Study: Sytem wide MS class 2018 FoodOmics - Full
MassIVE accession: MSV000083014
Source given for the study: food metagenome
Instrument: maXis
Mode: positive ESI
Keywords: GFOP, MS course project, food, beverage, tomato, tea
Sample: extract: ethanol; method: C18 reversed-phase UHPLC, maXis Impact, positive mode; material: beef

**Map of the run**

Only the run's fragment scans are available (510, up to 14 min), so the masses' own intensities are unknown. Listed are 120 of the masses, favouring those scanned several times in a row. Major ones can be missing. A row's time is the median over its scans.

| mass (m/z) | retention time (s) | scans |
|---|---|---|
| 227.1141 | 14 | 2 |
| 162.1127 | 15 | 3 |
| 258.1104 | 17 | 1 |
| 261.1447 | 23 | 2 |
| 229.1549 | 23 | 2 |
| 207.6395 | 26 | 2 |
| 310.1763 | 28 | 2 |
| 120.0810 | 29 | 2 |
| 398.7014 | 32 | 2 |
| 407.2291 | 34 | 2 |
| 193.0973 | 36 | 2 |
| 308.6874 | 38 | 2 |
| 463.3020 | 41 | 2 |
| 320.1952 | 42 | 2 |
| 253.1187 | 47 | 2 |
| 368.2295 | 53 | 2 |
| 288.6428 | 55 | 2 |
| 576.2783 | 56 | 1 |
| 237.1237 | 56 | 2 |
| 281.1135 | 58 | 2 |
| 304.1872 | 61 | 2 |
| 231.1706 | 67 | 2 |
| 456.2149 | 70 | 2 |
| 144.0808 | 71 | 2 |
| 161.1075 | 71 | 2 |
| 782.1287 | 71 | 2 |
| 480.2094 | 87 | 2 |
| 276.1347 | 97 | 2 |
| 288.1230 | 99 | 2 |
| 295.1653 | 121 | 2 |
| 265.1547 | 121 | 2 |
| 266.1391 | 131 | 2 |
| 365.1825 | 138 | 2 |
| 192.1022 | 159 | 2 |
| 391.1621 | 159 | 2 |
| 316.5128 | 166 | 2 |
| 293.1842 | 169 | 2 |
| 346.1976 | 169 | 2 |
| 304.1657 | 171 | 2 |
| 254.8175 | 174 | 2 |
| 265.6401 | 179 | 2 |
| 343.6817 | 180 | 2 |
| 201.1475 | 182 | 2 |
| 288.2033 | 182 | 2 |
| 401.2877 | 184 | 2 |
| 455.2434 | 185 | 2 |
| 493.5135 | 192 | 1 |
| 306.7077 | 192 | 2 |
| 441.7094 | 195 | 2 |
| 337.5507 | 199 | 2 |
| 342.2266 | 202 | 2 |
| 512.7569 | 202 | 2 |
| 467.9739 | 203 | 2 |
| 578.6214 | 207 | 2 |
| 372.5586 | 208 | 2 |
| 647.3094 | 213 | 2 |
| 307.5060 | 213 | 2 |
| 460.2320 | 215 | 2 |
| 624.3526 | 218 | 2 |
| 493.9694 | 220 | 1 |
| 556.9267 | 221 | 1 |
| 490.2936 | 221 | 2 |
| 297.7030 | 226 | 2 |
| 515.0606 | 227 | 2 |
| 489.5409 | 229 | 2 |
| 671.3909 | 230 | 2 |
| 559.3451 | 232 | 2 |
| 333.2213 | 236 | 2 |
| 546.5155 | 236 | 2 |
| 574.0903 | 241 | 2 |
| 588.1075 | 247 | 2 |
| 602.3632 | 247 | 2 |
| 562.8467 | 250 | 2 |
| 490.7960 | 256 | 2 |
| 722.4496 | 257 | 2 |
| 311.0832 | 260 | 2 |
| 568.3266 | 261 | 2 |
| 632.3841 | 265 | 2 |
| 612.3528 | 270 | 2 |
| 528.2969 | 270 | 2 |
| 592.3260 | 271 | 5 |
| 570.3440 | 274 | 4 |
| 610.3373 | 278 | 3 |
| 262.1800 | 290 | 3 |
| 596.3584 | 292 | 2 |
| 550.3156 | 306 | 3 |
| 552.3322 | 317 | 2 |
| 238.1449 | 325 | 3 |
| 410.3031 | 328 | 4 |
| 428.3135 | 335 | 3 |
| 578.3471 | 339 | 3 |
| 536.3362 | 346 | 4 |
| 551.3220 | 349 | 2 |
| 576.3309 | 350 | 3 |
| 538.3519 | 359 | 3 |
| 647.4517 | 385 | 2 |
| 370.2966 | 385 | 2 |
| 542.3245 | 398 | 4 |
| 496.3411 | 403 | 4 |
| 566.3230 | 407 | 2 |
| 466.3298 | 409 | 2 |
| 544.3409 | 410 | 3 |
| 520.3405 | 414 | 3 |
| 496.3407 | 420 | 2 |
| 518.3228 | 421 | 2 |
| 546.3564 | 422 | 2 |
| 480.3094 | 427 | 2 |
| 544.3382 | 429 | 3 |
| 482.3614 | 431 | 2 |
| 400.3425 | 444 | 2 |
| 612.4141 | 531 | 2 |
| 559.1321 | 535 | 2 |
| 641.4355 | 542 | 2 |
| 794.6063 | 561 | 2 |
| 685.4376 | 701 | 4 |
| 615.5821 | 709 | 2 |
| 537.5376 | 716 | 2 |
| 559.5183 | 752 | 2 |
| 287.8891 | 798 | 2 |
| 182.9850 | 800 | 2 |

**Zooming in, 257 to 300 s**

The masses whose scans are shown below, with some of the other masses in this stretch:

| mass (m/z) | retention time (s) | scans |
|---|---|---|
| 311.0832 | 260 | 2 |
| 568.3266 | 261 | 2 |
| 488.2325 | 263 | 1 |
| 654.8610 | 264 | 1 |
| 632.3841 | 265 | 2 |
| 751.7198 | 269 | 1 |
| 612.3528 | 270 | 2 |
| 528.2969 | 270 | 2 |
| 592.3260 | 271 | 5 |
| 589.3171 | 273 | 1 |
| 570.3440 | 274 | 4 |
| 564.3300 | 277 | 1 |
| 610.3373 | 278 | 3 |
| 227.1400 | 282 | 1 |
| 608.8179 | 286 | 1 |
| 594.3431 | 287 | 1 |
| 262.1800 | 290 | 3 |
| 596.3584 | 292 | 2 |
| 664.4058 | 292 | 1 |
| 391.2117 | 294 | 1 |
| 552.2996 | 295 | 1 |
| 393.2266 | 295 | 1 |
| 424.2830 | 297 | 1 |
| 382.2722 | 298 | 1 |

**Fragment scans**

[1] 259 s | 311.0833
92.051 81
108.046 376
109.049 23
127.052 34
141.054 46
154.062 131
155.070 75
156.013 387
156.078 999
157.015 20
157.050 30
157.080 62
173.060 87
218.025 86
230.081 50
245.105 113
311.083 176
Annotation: [M+H]+ of C12H14N4O4S, probably Sulfadimethoxine, COc1cc(NS(=O)(=O)c2ccc(N)cc2)nc(OC)n1.
Peaks: m/z 92.051 C6H6N+ (piece *c1ccc(N)cc1); m/z 108.046 C6H6NO+; m/z 154.062 C6H8N3O2+ (piece *Nc1cc(OC)nc(OC)n1); m/z 156.013 C6H6NO2S+ (piece *S(=O)(=O)c1ccc(N)cc1); m/z 156.078 C6H10N3O2+ (piece *Nc1cc(OC)nc(OC)n1); m/z 218.025 C6H8N3O4S+ (piece *S(=O)(=O)Nc1cc(OC)nc(OC)n1); m/z 245.105 C12H13N4O2+ (loss of H2O2S); m/z 311.083 C12H15N4O4S+ (precursor)
Structure candidates for C12H14N4O4S [M+H]+, most likely first: 79% Sulfadimethoxine, COc1cc(NS(=O)(=O)c2ccc(N)cc2)nc(OC)n1; 9% sulphamoprine, COc1cc(OC)nc(NS(=O)(=O)c2ccc(N)cc2)n1; 5% Sulfadoxine, COc1ncnc(NS(=O)(=O)c2ccc(N)cc2)c1OC; 7% none of these

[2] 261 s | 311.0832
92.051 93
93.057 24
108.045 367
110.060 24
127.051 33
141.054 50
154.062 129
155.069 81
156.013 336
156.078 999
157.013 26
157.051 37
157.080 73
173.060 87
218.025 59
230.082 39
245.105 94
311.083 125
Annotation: [M+H]+ of C12H14N4O4S, probably Sulfadimethoxine, COc1cc(NS(=O)(=O)c2ccc(N)cc2)nc(OC)n1. Likely class: Benzene and substituted derivatives.
Peaks: m/z 108.045 C6H6NO+; m/z 154.062 C6H8N3O2+ (piece *Nc1cc(OC)nc(OC)n1); m/z 156.013 C6H6NO2S+ (piece *S(=O)(=O)c1ccc(N)cc1); m/z 156.078 C6H10N3O2+ (piece *Nc1cc(OC)nc(OC)n1); m/z 218.025 C6H8N3O4S+ (piece *S(=O)(=O)Nc1cc(OC)nc(OC)n1); m/z 245.105 C12H13N4O2+ (loss of H2O2S); m/z 311.083 C12H15N4O4S+ (precursor)
Structure candidates for C12H14N4O4S [M+H]+, most likely first: 79% Sulfadimethoxine, COc1cc(NS(=O)(=O)c2ccc(N)cc2)nc(OC)n1; 9% sulphamoprine, COc1cc(OC)nc(NS(=O)(=O)c2ccc(N)cc2)n1; 5% Sulfadoxine, COc1ncnc(NS(=O)(=O)c2ccc(N)cc2)c1OC; 7% none of these

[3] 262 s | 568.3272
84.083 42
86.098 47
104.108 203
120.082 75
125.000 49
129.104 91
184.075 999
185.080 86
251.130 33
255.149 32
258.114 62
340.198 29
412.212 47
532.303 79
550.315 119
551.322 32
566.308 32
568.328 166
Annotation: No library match. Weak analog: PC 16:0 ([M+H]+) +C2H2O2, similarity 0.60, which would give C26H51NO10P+. No formula scored well. Fragments with one fitting formula: 120.082 C8H10N+, 104.108 C5H14NO+.

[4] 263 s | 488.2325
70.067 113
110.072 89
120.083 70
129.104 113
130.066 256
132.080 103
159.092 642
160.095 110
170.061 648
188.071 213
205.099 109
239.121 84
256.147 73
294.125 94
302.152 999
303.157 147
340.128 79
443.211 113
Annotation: [M+H]+ of C27H29N5O4; probably NC(Cc1c[nH]c2ccccc12)C(=O)N1CCCC1C(=O)NC(Cc1c[nH]c2ccccc12)C(=O)O or a near isomer.
Peaks: m/z 110.072 C5H8N3+; m/z 130.066 C9H8N+; m/z 159.092 C10H11N2+; m/z 170.061 C11H8NO+; m/z 188.071 C11H10NO2+; m/z 205.099 C11H13N2O2+; m/z 256.147 C15H18N3O+; m/z 294.125 C17H16N3O2+ (loss of C10H14N2O2); m/z 302.152 C16H20N3O3+ (loss of C11H10N2O); m/z 443.211 C26H27N4O3+ (loss of CH3NO)

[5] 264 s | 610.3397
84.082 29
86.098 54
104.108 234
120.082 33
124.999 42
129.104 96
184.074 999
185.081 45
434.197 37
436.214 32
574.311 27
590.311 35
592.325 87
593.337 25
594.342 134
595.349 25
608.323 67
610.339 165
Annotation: Tentative composition C28H53NO11P+.
Peaks: m/z 104.108 C5H14NO+; m/z 184.074 C5H15NO4P+; m/z 185.081 C9H13O4+; m/z 592.325 C28H51NO10P+ (loss of H2O); m/z 610.339 C28H53NO11P+ (precursor)
Structure candidates for C28H52NO11P [M+H]+, most likely first: 10% CCCCCC(O)C=CC1OC(O)CC(O)C1CC=CCCCC(=O)OC(CO)COP(=O)([O-])OCC[N+](C)(C)C (in silico); 90% none of these

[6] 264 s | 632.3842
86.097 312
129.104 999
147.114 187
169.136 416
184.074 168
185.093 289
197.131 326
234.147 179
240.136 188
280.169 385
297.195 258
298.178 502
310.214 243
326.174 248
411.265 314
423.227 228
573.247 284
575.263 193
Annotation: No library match. No formula scored well. Fragments with one fitting formula: 86.097 C5H12N+.

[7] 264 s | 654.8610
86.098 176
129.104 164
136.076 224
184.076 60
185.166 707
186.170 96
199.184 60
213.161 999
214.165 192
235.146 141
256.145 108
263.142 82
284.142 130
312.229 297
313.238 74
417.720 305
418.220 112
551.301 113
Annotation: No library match. No formula scored well. Fragments with one fitting formula: 86.098 C5H12N+.

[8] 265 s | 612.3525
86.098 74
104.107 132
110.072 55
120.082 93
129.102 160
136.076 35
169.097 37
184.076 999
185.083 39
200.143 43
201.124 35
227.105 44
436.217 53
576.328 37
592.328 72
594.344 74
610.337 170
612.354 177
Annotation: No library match. No formula scored well. Fragments with one fitting formula: 120.082 C8H10N+, 104.107 C5H14NO+.

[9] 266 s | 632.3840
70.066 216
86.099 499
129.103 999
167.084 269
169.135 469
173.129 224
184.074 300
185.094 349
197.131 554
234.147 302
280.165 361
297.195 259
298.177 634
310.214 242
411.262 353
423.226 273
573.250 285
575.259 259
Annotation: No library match. No formula scored well. Fragments with one fitting formula: 70.066 C4H8N+.

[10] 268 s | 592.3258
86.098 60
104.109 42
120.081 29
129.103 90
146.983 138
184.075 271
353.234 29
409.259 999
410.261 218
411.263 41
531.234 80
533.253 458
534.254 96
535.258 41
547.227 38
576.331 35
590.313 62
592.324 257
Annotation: Likely formula C26H52NO10P ([M+Na]+, ion C26H52NNaO10P+). Likely class: Glycerophospholipids.
Peaks: m/z 146.983 C2H5NaO4P+; m/z 533.253 C23H43NaO10P+ (loss of C3H9N); m/z 592.324 C26H52NNaO10P+ (precursor)

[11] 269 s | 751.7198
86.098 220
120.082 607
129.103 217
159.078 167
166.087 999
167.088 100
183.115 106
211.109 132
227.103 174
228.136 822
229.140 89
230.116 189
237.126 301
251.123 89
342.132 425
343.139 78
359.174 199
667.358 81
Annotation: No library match. No formula scored well. Fragments with one fitting formula: 120.082 C8H10N+, 86.098 C5H12N+.

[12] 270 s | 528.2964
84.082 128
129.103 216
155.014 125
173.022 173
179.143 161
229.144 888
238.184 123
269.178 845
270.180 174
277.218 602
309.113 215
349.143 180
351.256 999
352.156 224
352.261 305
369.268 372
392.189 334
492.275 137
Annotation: Tentative composition C23H47NO10P+.
Peaks: m/z 173.022 C3H10O6P+; m/z 179.143 C12H19O+; m/z 229.144 C12H21O4+; m/z 269.178 C15H25O4+; m/z 277.218 C18H29O2+; m/z 309.113 C12H22O7P+; m/z 351.256 C21H35O4+; m/z 492.275 C23H43NO8P+ (loss of 2 H2O)

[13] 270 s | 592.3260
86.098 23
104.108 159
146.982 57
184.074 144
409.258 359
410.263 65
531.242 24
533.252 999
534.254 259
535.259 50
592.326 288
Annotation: Likely formula C26H52NO10P ([M+Na]+, ion C26H52NNaO10P+). A better scan would help confirm this.
Peaks: m/z 104.108 C5H14NO+; m/z 146.982 C2H5NaO4P+; m/z 533.252 C23H43NaO10P+ (loss of C3H9N); m/z 592.326 C26H52NNaO10P+ (precursor)

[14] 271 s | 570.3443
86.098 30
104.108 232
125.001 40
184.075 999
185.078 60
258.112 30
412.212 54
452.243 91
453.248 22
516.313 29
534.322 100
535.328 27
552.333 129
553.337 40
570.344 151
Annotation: Appears at about the same time as scan 10, and together they fit one molecule, C26H52NO10P, as [M+Na]+ there and [M+H]+ here. Tentatively the lipid LPC 18:1;O3 (C26H52NO10P, [M+H]+).
Peaks: m/z 104.108 C5H14NO+; m/z 184.075 C5H15NO4P+; m/z 412.212 C17H35NO8P+ (loss of C9H18O2); m/z 452.243 C20H39NO8P+ (loss of C6H14O2); m/z 534.322 C26H49NO8P+ (loss of 2 H2O); m/z 552.333 C26H51NO9P+ (loss of H2O); m/z 570.344 C26H53NO10P+ (precursor)

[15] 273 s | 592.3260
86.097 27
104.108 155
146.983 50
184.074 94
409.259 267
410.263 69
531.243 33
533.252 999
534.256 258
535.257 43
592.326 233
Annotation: Comes out with scan 14, and together they fit one molecule, C26H52NO10P, as [M+H]+ there and [M+Na]+ here. That would make the ion C26H52NNaO10P+.
Peaks: m/z 104.108 C5H14NO+; m/z 146.983 C2H5NaO4P+; m/z 533.252 C23H43NaO10P+ (loss of C3H9N); m/z 592.326 C26H52NNaO10P+ (precursor)

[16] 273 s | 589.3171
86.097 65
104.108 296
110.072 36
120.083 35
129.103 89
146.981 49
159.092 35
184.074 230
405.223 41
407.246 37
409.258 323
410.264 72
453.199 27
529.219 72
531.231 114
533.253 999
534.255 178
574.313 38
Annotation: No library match. No formula scored well. Fragments with one fitting formula: 104.108 C5H14NO+, 86.097 C5H12N+.

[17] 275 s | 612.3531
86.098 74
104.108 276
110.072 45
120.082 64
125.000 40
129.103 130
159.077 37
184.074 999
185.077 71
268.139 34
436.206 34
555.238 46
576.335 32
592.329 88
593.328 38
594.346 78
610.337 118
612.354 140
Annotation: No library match. No formula scored well. Fragments with one fitting formula: 120.082 C8H10N+, 104.108 C5H14NO+.

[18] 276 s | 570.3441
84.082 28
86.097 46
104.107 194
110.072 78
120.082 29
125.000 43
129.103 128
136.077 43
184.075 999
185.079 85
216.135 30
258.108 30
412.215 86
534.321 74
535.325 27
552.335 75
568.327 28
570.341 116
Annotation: Appears at about the same time as scan 10, and the two masses fit one molecule, C26H52NO10P, as [M+Na]+ there and [M+H]+ here. Tentatively the lipid LPC 18:1;O3 (C26H52NO10P, [M+H]+).
Peaks: m/z 86.097 C5H12N+; m/z 104.107 C5H14NO+; m/z 125.000 C2H6O4P+; m/z 136.077 C8H10NO+; m/z 184.075 C5H15NO4P+; m/z 534.321 C26H49NO8P+ (loss of 2 H2O); m/z 552.335 C26H51NO9P+ (loss of H2O); m/z 570.341 C26H53NO10P+ (precursor)

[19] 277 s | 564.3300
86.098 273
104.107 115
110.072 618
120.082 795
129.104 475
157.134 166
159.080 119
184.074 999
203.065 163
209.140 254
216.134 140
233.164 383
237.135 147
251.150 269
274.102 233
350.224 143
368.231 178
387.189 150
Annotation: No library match. No formula scored well. Fragments with one fitting formula: 120.082 C8H10N+, 104.107 C5H14NO+.

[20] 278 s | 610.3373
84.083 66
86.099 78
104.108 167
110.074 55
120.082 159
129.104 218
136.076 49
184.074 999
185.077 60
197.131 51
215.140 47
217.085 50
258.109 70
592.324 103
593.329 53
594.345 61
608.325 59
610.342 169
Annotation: Tentative composition C28H53NO11P+.
Peaks: m/z 104.108 C5H14NO+; m/z 120.082 C8H10N+; m/z 136.076 C8H10NO+; m/z 184.074 C5H15NO4P+; m/z 197.131 C8H22O3P+; m/z 217.085 C6H18O6P+; m/z 592.324 C28H51NO10P+ (loss of H2O); m/z 610.342 C28H53NO11P+ (precursor)
Structure candidates for C28H52NO11P [M+H]+, most likely first: 10% CCCCCC(O)C=CC1OC(O)CC(O)C1CC=CCCCC(=O)OC(CO)COP(=O)([O-])OCC[N+](C)(C)C (in silico); 90% none of these

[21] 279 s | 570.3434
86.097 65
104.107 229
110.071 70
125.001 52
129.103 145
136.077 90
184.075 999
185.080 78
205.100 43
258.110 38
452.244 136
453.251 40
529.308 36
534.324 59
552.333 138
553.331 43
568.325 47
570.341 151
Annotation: Comes out with scan 10, and the two masses fit one molecule, C26H52NO10P, as [M+Na]+ there and [M+H]+ here. Going by this scan only: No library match. No formula scored well. Neutral losses: H2O to 552.333. Fragments with one fitting formula: 136.077 C8H10NO+, 110.071 C5H8N3+, 104.107 C5H14NO+, 86.097 C5H12N+.

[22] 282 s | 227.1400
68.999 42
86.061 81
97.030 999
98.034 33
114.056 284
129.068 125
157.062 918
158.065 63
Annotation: [M+H]+ of C11H18N2O3; best candidate, uncertain: pentobarbital, CCCC(C)C1(CC)C(=O)NC(=O)NC1=O. Likely class: Azolidines.
Peaks: m/z 86.061 C4H8NO+ (loss of C7H11NO2); m/z 97.030 C5H5O2+ (loss of C6H14N2O); m/z 114.056 C5H8NO2+ (loss of C6H11NO); m/z 157.062 C6H9N2O3+ (loss of C5H10)
Structure candidates for C11H18N2O3 [M+H]+, most likely first: 58% pentobarbital, CCCC(C)C1(CC)C(=O)NC(=O)NC1=O; 6% 5-ethyl-5-pentan-3-yl-1,3-diazinane-2,4,6-trione, CCC(CC)C1(CC)C(=O)NC(=O)NC1=O; 6% Amobarbital, CCC1(CCC(C)C)C(=O)N=C(O)NC1=O; 5% 5-ethyl-1-pentan-2-yl-1,3-diazinane-2,4,6-trione, CCCC(C)N1C(=O)NC(=O)C(CC)C1=O; 25% none of these

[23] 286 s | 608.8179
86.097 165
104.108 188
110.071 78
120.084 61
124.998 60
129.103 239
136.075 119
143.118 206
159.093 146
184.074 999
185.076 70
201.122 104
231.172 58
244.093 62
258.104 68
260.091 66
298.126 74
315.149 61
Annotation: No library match. No formula scored well. Fragments with one fitting formula: 159.093 C10H11N2+, 104.108 C5H14NO+, 86.097 C5H12N+.

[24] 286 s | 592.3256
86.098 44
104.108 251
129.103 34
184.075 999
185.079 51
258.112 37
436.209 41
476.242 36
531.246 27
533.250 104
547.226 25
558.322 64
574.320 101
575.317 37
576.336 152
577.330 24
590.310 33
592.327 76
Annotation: This mass peaks at the same time as that of scan 14, and the two masses fit one molecule, C26H52NO10P, as [M+H]+ there and [M+Na]+ here. Going by this scan only: Likely formula C28H50NO10P ([M+H]+, ion C28H51NO10P+). Likely class: Fatty Acyls.
Peaks: m/z 104.108 C5H14NO+; m/z 184.075 C5H15NO4P+; m/z 574.320 C28H49NO9P+ (loss of H2O); m/z 592.327 C28H51NO10P+ (precursor)
Structure candidates for C28H50NO10P [M+H]+, most likely first: 18% 2-(prostaglandin H2)-glycero-3-phosphocholine, CCCCCC(O)C=CC1C2CC(OO2)C1CC=CCCCC(=O)OC(CO)COP(=O)([O-])OCC[N+](C)(C)C; 15% 2-(prostaglandin E2)-glycero-3-phosphocholine, CCCCCC(O)C=CC1C(O)CC(=O)C1CC=CCCCC(=O)OC(CO)COP(=O)([O-])OCC[N+](C)(C)C; 67% none of these

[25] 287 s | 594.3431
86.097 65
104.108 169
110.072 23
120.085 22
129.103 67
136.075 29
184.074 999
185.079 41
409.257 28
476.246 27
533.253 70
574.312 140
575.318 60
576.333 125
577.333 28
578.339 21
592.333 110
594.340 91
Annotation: Likely formula C28H52NO10P ([M+H]+, ion C28H53NO10P+).
Peaks: m/z 86.097 C5H12N+; m/z 104.108 C5H14NO+; m/z 184.074 C5H15NO4P+; m/z 576.333 C28H51NO9P+ (loss of H2O); m/z 594.340 C28H53NO10P+ (precursor)
Structure candidates for C28H52NO10P [M+H]+, most likely first: 7% CCCCCC(O)C=CC1C(O)CC(O)C1CC=CCCCC(=O)OC(CO)COP(=O)([O-])OCC[N+](C)(C)C (in silico); 3% CCCCCC(O)C=CC1C2CC(OO2)C1CCCCCCC(=O)OC(CO)COP(=O)([O-])OCC[N+](C)(C)C (in silico); 90% none of these

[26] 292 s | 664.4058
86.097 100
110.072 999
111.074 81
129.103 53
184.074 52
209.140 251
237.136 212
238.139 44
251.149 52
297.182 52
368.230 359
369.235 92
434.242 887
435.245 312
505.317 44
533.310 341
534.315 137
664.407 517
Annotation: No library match. No formula scored well. Fragments with one fitting formula: 86.097 C5H12N+.

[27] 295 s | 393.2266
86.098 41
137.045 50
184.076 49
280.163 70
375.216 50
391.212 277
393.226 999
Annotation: Tentative composition C20H34NaO6+.

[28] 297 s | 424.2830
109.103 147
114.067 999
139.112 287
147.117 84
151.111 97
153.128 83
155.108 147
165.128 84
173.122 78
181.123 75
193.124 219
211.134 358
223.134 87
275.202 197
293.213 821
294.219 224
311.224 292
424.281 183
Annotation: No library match. No formula scored well. Fragments with one fitting formula: 155.108 C9H15O2+, 147.117 C11H15+, 114.067 C4H8N3O+.

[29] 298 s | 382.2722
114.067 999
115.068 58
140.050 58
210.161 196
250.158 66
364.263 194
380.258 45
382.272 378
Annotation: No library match. Ranked ion formulas (unconfirmed): C20H36N3O4+, score 0.21. Neutral losses: H2O to 364.263.

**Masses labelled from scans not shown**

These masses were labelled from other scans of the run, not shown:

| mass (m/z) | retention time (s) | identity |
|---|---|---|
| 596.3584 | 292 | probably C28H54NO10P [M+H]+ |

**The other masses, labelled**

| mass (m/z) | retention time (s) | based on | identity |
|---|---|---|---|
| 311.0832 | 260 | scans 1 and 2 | likely Sulfadimethoxine, C12H14N4O4S [M+H]+, often an added standard |
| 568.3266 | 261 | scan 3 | no label |
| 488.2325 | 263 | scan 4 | likely NC(Cc1c[nH]c2ccccc12)C(=O)N1CCCC1C(=O)NC(Cc1c[nH]c2ccccc12)C(=O)O or an isomer, C27H29N5O4 [M+H]+ |
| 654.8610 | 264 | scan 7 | no label |
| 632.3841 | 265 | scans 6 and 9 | no label |
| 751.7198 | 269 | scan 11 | no label |
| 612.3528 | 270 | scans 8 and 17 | no label |
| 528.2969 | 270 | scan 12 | tentatively C23H47NO10P+ |
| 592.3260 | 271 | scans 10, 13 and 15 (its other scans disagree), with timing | probably [M+Na]+ of the molecule that gives 570.3440 (tentatively LPC 18:1;O3) |
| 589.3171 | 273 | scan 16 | no label |
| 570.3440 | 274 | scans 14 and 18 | tentatively LPC 18:1;O3, C26H52NO10P [M+H]+ |
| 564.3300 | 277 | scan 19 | no label |
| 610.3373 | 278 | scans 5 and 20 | tentatively C28H53NO11P+ |
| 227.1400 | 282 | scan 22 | tentatively pentobarbital, C11H18N2O3 [M+H]+ |
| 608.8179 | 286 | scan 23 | no label |
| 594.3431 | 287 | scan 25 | probably C28H52NO10P [M+H]+ |
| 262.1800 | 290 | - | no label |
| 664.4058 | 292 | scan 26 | no label |
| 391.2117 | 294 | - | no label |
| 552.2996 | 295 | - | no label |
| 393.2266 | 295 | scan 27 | tentatively C20H34NaO6+ |
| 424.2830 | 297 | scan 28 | no label |
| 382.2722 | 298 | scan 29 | no label |

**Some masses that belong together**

- At 274 s, 2 masses probably come from one molecule, tentatively LPC 18:1;O3 (C26H52NO10P): 570.3440 [M+H]+ and 592.3260 [M+Na]+.